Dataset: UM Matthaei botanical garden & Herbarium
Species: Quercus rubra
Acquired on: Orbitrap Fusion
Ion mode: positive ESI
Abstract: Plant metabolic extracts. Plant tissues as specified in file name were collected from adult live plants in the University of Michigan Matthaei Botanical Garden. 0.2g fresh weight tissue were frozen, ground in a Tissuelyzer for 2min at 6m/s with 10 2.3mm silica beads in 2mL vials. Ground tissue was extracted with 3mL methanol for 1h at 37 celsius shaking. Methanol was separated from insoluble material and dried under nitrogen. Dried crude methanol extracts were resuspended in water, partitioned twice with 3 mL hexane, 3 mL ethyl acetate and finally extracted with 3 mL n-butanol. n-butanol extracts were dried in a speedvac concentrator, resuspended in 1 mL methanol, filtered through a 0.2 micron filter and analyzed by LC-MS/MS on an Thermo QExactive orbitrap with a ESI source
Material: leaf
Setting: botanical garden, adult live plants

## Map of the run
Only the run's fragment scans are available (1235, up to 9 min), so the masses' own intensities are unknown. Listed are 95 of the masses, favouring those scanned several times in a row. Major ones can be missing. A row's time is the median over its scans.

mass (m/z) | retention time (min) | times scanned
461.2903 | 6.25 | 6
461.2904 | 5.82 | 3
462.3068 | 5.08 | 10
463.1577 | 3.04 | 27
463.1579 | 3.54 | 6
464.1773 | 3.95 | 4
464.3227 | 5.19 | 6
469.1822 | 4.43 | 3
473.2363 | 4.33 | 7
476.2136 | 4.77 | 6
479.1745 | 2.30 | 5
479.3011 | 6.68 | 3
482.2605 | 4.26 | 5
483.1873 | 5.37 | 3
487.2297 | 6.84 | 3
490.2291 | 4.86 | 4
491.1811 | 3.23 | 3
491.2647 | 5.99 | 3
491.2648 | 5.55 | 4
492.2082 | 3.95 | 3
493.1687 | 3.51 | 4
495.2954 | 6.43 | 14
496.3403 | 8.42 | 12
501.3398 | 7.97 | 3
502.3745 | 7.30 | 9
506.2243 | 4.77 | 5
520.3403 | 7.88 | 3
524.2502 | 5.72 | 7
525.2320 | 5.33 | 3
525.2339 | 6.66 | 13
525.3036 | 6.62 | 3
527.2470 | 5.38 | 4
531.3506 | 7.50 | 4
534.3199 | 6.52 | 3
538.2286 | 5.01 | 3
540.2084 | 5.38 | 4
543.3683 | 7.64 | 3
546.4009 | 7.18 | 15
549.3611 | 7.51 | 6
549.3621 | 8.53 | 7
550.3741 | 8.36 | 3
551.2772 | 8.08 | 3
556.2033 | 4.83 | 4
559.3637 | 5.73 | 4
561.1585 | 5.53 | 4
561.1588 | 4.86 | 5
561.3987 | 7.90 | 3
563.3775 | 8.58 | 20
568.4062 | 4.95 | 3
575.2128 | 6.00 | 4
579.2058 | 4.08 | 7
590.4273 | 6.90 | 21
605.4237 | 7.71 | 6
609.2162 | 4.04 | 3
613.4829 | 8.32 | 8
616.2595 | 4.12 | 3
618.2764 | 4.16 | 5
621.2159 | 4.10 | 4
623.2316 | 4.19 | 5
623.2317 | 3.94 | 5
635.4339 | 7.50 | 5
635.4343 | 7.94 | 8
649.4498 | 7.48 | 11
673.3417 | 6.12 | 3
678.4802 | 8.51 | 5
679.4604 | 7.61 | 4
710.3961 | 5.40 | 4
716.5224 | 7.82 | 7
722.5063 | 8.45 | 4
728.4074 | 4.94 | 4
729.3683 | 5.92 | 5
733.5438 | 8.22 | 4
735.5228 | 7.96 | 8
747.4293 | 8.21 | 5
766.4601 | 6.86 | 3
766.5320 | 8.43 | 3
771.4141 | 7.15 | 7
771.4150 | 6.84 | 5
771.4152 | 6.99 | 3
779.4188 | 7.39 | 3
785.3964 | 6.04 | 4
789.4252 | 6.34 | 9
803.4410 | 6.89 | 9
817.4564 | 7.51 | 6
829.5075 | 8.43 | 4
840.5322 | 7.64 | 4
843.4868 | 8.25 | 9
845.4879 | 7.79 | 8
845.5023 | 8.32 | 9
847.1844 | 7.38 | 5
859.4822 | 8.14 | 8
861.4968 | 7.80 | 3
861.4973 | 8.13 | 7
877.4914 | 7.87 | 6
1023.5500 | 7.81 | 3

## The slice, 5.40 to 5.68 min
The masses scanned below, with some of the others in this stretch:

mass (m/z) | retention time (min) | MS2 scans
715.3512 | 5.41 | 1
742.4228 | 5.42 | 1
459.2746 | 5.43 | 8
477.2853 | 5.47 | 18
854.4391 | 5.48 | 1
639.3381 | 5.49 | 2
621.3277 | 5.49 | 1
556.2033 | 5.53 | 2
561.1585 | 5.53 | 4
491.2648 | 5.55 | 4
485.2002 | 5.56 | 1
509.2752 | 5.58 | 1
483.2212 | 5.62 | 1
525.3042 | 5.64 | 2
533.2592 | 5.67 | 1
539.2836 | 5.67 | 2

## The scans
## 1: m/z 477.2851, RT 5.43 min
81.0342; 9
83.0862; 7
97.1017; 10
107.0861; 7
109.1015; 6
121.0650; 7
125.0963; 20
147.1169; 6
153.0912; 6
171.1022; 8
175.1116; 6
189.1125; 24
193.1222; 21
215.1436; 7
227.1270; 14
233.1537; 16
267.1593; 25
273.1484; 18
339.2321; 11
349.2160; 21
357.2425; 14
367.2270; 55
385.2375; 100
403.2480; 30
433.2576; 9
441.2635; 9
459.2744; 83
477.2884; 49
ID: The ion is C27H41O7+.
Assigned peaks:
477.2884 C27H41O7+ precursor
459.2744 C27H39O6+
441.2635 C27H37O5+
433.2576 C25H37O6+
403.2480 C24H35O5+
385.2375 C24H33O4+
367.2270 C24H31O3+
357.2425 C23H33O3+
349.2160 C24H29O2+
339.2321 C23H31O2+
273.1484 C17H21O3+
267.1593 C15H23O4+
233.1537 C15H21O2+
227.1270 C12H19O4+
215.1436 C15H19O+
193.1222 C12H17O2+
189.1125 C9H17O4+
175.1116 C12H15O+
171.1022 C9H15O3+
153.0912 C9H13O2+
147.1169 C11H15+
125.0963 C8H13O+
121.0650 C8H9O+
109.1015 C8H13+
107.0861 C8H11+
97.1017 C7H13+
83.0862 C6H11+
81.0342 C5H5O+

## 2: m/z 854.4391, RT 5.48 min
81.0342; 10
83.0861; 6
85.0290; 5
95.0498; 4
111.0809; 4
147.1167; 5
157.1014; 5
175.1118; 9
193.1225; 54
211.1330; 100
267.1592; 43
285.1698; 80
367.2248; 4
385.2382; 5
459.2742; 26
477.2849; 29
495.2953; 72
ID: Ion formula probably C39H68NO19+.
Assigned peaks:
495.2953 C27H43O8+
477.2849 C27H41O7+
459.2742 C27H39O6+
385.2382 C24H33O4+
285.1698 C15H25O5+
267.1592 C15H23O4+
211.1330 C12H19O3+
193.1225 C12H17O2+
175.1118 C12H15O+
157.1014 C12H13+
147.1167 C11H15+
111.0809 C7H11O+
95.0498 C6H7O+
85.0290 C4H5O2+
83.0861 C6H11+
81.0342 C5H5O+

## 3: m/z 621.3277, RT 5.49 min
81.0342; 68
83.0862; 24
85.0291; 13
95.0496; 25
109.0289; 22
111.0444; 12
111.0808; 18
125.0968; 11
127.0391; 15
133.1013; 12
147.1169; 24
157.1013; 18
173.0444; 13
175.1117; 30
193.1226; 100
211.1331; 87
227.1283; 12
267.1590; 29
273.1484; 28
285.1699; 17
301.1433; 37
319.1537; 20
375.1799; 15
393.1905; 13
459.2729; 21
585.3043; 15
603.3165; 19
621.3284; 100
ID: Ion formula probably C33H49O11+.
Assigned peaks:
621.3284 C33H49O11+ precursor
603.3165 C33H47O10+
585.3043 C33H45O9+
459.2729 C27H39O6+
393.1905 C21H29O7+
375.1799 C21H27O6+
319.1537 C18H23O5+
301.1433 C18H21O4+
285.1699 C15H25O5+
273.1484 C17H21O3+
267.1590 C15H23O4+
227.1283 C12H19O4+
211.1331 C12H19O3+
193.1226 C12H17O2+
175.1117 C12H15O+
173.0444 C7H9O5+
157.1013 C12H13+
147.1169 C11H15+
133.1013 C10H13+
127.0391 C6H7O3+
125.0968 C8H13O+
111.0808 C7H11O+
111.0444 C6H7O2+
109.0289 C6H5O2+
95.0496 C6H7O+
85.0291 C4H5O2+
83.0862 C6H11+
81.0342 C5H5O+

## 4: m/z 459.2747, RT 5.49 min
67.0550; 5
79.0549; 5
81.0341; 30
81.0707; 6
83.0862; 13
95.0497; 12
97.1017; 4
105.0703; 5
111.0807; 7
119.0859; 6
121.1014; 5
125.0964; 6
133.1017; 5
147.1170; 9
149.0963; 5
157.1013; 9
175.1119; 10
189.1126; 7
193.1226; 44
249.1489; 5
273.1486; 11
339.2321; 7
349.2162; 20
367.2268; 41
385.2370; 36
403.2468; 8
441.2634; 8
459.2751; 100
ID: The ion is C27H39O6+.
Assigned peaks:
459.2751 C27H39O6+ precursor
441.2634 C27H37O5+
403.2468 C24H35O5+
385.2370 C24H33O4+
367.2268 C24H31O3+
349.2162 C24H29O2+
339.2321 C23H31O2+
273.1486 C17H21O3+
249.1489 C15H21O3+
193.1226 C12H17O2+
189.1126 C9H17O4+
175.1119 C12H15O+
157.1013 C12H13+
149.0963 C10H13O+
147.1170 C11H15+
133.1017 C10H13+
125.0964 C8H13O+
121.1014 C9H13+
119.0859 C9H11+
111.0807 C7H11O+
105.0703 C8H9+
97.1017 C7H13+
95.0497 C6H7O+
83.0862 C6H11+
81.0707 C6H9+
81.0341 C5H5O+
79.0549 C6H7+
67.0550 C5H7+

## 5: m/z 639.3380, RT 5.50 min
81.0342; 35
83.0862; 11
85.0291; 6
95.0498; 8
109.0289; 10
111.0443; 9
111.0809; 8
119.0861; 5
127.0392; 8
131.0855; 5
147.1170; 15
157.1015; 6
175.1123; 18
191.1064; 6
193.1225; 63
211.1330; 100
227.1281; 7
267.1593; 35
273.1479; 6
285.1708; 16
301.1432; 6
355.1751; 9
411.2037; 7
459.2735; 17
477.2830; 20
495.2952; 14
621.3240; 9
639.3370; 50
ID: Ion formula probably C33H51O12+. Another ion of the same compound would help confirm this.
Assigned peaks:
639.3370 C33H51O12+ precursor
495.2952 C27H43O8+
477.2830 C27H41O7+
459.2735 C27H39O6+
411.2037 C21H31O8+
355.1751 C18H27O7+
301.1432 C18H21O4+
285.1708 C15H25O5+
273.1479 C17H21O3+
267.1593 C15H23O4+
227.1281 C12H19O4+
211.1330 C12H19O3+
193.1225 C12H17O2+
191.1064 C12H15O2+
175.1123 C12H15O+
157.1015 C12H13+
147.1170 C11H15+
131.0855 C10H11+
127.0392 C6H7O3+
119.0861 C9H11+
111.0809 C7H11O+
111.0443 C6H7O2+
109.0289 C6H5O2+
95.0498 C6H7O+
85.0291 C4H5O2+
83.0862 C6H11+
81.0342 C5H5O+

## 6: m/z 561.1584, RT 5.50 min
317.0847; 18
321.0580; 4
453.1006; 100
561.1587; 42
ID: Likely formula C25H30O13 ([M+Na]+, ion C25H30NaO13+).
Assigned peaks:
561.1587 C25H30NaO13+ precursor
453.1006 C18H22NaO12+
317.0847 C11H18NaO9+

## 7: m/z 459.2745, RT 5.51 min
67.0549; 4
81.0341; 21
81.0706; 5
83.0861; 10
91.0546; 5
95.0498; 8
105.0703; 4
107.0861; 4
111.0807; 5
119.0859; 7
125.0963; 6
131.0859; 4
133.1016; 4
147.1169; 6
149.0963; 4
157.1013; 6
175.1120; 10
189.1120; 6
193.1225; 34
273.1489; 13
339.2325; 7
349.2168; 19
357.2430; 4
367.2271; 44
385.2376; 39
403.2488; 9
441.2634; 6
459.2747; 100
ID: The ion is C27H39O6+.
Assigned peaks:
459.2747 C27H39O6+ precursor
441.2634 C27H37O5+
403.2488 C24H35O5+
385.2376 C24H33O4+
367.2271 C24H31O3+
357.2430 C23H33O3+
349.2168 C24H29O2+
339.2325 C23H31O2+
273.1489 C17H21O3+
193.1225 C12H17O2+
189.1120 C9H17O4+
175.1120 C12H15O+
157.1013 C12H13+
149.0963 C10H13O+
147.1169 C11H15+
133.1016 C10H13+
131.0859 C10H11+
125.0963 C8H13O+
119.0859 C9H11+
111.0807 C7H11O+
107.0861 C8H11+
105.0703 C8H9+
95.0498 C6H7O+
91.0546 C7H7+
83.0861 C6H11+
81.0706 C6H9+
81.0341 C5H5O+
67.0549 C5H7+

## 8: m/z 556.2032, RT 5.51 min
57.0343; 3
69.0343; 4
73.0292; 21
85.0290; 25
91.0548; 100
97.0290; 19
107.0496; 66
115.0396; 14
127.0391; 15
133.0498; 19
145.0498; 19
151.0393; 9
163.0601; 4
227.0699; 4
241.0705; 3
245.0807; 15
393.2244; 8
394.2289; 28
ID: Appears at about the same time as scan 6, and together they fit one molecule, C25H30O13, as [M+Na]+ there and [M+NH4]+ here. That would make the ion C25H34NO13+.
Assigned peaks:
245.0807 C14H13O4+
163.0601 C6H11O5+
151.0393 C8H7O3+
145.0498 C6H9O4+
133.0498 C5H9O4+
127.0391 C6H7O3+
115.0396 C5H7O3+
107.0496 C7H7O+
97.0290 C5H5O2+
91.0548 C7H7+
85.0290 C4H5O2+
73.0292 C3H5O2+
69.0343 C4H5O+
Chance of each structure for C25H30O13 [M+NH4]+:
0.08 O=C(OCc1ccccc1)c1cc(O)ccc1OC1OC(COC2OCC(O)C(O)C2O)C(O)C(O)C1O (in silico)
0.05 O=C(OCc1ccccc1)c1c(O)cccc1OC1OC(COC2OCC(O)C(O)C2O)C(O)C(O)C1O (in silico)
0.04 O=C(OCc1ccccc1)c1ccc(OC2OC(COC3OCC(O)C(O)C3O)C(O)C(O)C2O)cc1O
0.83 something else

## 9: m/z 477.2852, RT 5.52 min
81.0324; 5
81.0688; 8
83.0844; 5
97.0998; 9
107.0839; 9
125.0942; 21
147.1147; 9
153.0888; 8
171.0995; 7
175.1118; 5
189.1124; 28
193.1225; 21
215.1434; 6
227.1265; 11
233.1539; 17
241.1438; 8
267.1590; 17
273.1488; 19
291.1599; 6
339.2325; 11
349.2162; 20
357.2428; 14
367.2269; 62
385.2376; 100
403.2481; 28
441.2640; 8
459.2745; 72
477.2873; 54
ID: The ion is C27H41O7+.
Assigned peaks:
477.2873 C27H41O7+ precursor
459.2745 C27H39O6+
441.2640 C27H37O5+
403.2481 C24H35O5+
385.2376 C24H33O4+
367.2269 C24H31O3+
357.2428 C23H33O3+
349.2162 C24H29O2+
339.2325 C23H31O2+
291.1599 C17H23O4+
273.1488 C17H21O3+
267.1590 C15H23O4+
241.1438 C13H21O4+
233.1539 C15H21O2+
215.1434 C15H19O+
193.1225 C12H17O2+
189.1124 C9H17O4+
175.1118 C12H15O+

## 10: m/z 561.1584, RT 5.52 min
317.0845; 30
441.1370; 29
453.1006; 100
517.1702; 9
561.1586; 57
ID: Likely formula C25H30O13 ([M+Na]+, ion C25H30NaO13+).
Assigned peaks:
561.1586 C25H30NaO13+ precursor
517.1702 C24H30NaO11+
453.1006 C18H22NaO12+
441.1370 C18H26NaO11+
317.0845 C11H18NaO9+

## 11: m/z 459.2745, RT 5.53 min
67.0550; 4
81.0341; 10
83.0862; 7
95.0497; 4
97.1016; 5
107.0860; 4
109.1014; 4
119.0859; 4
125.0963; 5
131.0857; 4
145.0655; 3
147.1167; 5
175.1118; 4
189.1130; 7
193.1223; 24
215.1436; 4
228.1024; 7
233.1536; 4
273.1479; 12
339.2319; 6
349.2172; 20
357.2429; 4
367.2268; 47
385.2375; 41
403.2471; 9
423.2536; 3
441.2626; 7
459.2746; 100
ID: The ion is C27H39O6+.
Assigned peaks:
459.2746 C27H39O6+ precursor
441.2626 C27H37O5+
423.2536 C27H35O4+
403.2471 C24H35O5+
385.2375 C24H33O4+
367.2268 C24H31O3+
357.2429 C23H33O3+
349.2172 C24H29O2+
339.2319 C23H31O2+
273.1479 C17H21O3+
233.1536 C15H21O2+
215.1436 C15H19O+
193.1223 C12H17O2+
189.1130 C9H17O4+
175.1118 C12H15O+
147.1167 C11H15+
145.0655 C10H9O+
131.0857 C10H11+
125.0963 C8H13O+
119.0859 C9H11+
109.1014 C8H13+
107.0860 C8H11+
97.1016 C7H13+
95.0497 C6H7O+
83.0862 C6H11+
81.0341 C5H5O+
67.0550 C5H7+

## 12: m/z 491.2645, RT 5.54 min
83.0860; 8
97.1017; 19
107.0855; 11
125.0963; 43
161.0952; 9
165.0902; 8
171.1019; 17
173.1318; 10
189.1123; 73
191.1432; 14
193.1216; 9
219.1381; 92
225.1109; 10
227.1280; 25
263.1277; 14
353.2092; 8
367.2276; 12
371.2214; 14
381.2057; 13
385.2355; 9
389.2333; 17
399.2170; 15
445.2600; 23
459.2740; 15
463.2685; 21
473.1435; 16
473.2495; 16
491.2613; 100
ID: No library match. Formula candidates: C27H39O8+, score 0.88; C28H35N4O4+, score 0.08. If C27H39O8+: assigned ions: 463.2685 C26H39O7+, 445.2600 C26H37O6+, 399.2170 C24H31O5+, 389.2333 C23H33O5+, 381.2057 C24H29O4+, 371.2214 C23H31O4+, 367.2276 C24H31O3+, 263.1277 C15H19O4+, 227.1280 C12H19O4+, 219.1381 C14H19O2+, 193.1216 C12H17O2+, 191.1432 C13H19O+, 189.1123 C9H17O4+, 173.1318 C13H17+, 171.1019 C9H15O3+, 165.0902 C10H13O2+, 125.0963 C8H13O+, 107.0855 C8H11+, 97.1017 C7H13+, 83.0860 C6H11+. Losses from the precursor: CO to 463.2685, CH2O2 to 445.2600.

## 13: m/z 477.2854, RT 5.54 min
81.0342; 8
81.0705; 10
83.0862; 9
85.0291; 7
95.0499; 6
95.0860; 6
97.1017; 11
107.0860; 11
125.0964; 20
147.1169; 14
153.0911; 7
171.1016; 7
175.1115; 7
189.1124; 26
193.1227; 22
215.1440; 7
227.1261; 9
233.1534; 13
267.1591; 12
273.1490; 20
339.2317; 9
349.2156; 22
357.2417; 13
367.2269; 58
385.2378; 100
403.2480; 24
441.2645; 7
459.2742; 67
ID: The ion is C27H41O7+.
Assigned peaks:
459.2742 C27H39O6+
441.2645 C27H37O5+
403.2480 C24H35O5+
385.2378 C24H33O4+
367.2269 C24H31O3+
357.2417 C23H33O3+
349.2156 C24H29O2+
339.2317 C23H31O2+
273.1490 C17H21O3+
267.1591 C15H23O4+
233.1534 C15H21O2+
215.1440 C15H19O+
193.1227 C12H17O2+
189.1124 C9H17O4+
175.1115 C12H15O+
171.1016 C9H15O3+
153.0911 C9H13O2+
147.1169 C11H15+
125.0964 C8H13O+
107.0860 C8H11+
97.1017 C7H13+
95.0860 C7H11+
95.0499 C6H7O+
85.0291 C4H5O2+
83.0862 C6H11+
81.0705 C6H9+
81.0342 C5H5O+

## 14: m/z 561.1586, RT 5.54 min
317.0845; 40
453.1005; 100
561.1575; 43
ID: Likely formula C25H30O13 ([M+Na]+, ion C25H30NaO13+).
Assigned peaks:
561.1575 C25H30NaO13+ precursor
453.1005 C18H22NaO12+
317.0845 C11H18NaO9+

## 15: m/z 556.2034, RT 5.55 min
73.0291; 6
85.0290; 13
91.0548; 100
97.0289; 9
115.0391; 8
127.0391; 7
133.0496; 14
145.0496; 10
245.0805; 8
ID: Elutes with scan 6, and the two masses fit one molecule, C25H30O13, as [M+Na]+ there and [M+NH4]+ here. The ion is then C25H34NO13+.
Assigned peaks:
245.0805 C14H13O4+
145.0496 C6H9O4+
133.0496 C5H9O4+
127.0391 C6H7O3+
115.0391 C5H7O3+
97.0289 C5H5O2+
91.0548 C7H7+
85.0290 C4H5O2+
73.0291 C3H5O2+
Chance of each structure for C25H30O13 [M+NH4]+:
0.08 O=C(OCc1ccccc1)c1cc(O)ccc1OC1OC(COC2OCC(O)C(O)C2O)C(O)C(O)C1O (in silico)
0.05 O=C(OCc1ccccc1)c1c(O)cccc1OC1OC(COC2OCC(O)C(O)C2O)C(O)C(O)C1O (in silico)
0.04 O=C(OCc1ccccc1)c1ccc(OC2OC(COC3OCC(O)C(O)C3O)C(O)C(O)C2O)cc1O
0.83 something else

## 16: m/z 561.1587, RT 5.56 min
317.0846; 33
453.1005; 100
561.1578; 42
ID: Likely formula C25H30O13 ([M+Na]+, ion C25H30NaO13+).
Assigned peaks:
561.1578 C25H30NaO13+ precursor
453.1005 C18H22NaO12+
317.0846 C11H18NaO9+

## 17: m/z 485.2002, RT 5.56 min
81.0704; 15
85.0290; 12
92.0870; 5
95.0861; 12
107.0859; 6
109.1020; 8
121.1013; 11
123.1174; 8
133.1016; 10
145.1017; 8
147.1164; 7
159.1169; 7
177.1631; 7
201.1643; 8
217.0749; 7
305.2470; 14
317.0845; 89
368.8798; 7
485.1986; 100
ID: Likely formula C21H34O11 ([M+Na]+, ion C21H34NaO11+). A better scan would help confirm this.
Assigned peaks:
485.1986 C21H34NaO11+ precursor
317.0845 C11H18NaO9+
201.1643 C15H21+
177.1631 C13H21+
159.1169 C12H15+
147.1164 C11H15+
145.1017 C11H13+
133.1016 C10H13+
123.1174 C9H15+
121.1013 C9H13+
109.1020 C8H13+
107.0859 C8H11+
95.0861 C7H11+
85.0290 C4H5O2+
81.0704 C6H9+

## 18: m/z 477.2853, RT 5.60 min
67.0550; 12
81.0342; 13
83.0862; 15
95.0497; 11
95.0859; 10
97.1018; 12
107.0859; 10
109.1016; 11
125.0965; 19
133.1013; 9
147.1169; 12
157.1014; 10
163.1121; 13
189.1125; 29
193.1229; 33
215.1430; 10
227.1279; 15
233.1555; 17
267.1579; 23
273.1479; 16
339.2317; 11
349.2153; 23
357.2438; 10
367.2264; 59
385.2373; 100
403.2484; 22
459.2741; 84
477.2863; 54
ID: The ion is C27H41O7+.
Assigned peaks:
477.2863 C27H41O7+ precursor
459.2741 C27H39O6+
403.2484 C24H35O5+
385.2373 C24H33O4+
367.2264 C24H31O3+
357.2438 C23H33O3+
349.2153 C24H29O2+
339.2317 C23H31O2+
273.1479 C17H21O3+
227.1279 C12H19O4+
215.1430 C15H19O+
193.1229 C12H17O2+
189.1125 C9H17O4+
163.1121 C11H15O+
157.1014 C12H13+
147.1169 C11H15+
133.1013 C10H13+
125.0965 C8H13O+
109.1016 C8H13+
107.0859 C8H11+
97.1018 C7H13+
95.0859 C7H11+
95.0497 C6H7O+
83.0862 C6H11+
81.0342 C5H5O+
67.0550 C5H7+

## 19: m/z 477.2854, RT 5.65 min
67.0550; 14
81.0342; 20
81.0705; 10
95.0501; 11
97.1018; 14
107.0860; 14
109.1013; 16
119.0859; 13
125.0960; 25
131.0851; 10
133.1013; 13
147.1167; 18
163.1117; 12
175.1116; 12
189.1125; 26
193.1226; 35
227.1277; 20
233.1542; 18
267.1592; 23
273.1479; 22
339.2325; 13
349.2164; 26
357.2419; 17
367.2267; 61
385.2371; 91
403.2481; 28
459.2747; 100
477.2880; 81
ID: The ion is C27H41O7+.
Assigned peaks:
477.2880 C27H41O7+ precursor
459.2747 C27H39O6+
403.2481 C24H35O5+
385.2371 C24H33O4+
367.2267 C24H31O3+
357.2419 C23H33O3+
349.2164 C24H29O2+
339.2325 C23H31O2+
273.1479 C17H21O3+
267.1592 C15H23O4+
233.1542 C15H21O2+
227.1277 C12H19O4+
193.1226 C12H17O2+
189.1125 C9H17O4+
175.1116 C12H15O+
163.1117 C11H15O+
147.1167 C11H15+
133.1013 C10H13+
131.0851 C10H11+
125.0960 C8H13O+
119.0859 C9H11+
109.1013 C8H13+
107.0860 C8H11+
97.1018 C7H13+
95.0501 C6H7O+
81.0705 C6H9+
81.0342 C5H5O+
67.0550 C5H7+

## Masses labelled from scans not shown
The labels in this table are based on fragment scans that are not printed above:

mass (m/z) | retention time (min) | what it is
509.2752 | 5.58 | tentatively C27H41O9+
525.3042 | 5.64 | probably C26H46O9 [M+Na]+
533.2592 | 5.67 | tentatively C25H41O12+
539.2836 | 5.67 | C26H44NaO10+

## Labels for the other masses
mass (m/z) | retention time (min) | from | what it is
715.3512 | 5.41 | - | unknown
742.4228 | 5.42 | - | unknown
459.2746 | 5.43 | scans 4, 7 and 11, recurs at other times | C27H39O6+ (perhaps background, or a peak's tail)
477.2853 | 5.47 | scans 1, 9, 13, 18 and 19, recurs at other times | C27H41O7+ (perhaps background, or a peak's tail)
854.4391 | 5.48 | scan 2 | tentatively C39H68NO19+
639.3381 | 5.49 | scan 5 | tentatively C33H51O12+
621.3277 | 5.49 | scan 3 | tentatively C33H49O11+
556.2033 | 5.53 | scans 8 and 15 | probably C25H30O13 [M+NH4]+
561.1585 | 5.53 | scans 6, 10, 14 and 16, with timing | probably [M+Na]+ of the molecule that gives 556.2033 (C25H30O13)
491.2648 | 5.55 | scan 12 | unknown
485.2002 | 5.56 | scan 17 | probably C21H34O11 [M+Na]+
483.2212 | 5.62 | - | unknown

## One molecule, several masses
- At 5.53 min, 2 masses probably come from one molecule, C25H30O13: 556.2033 [M+NH4]+ and 561.1585 [M+Na]+.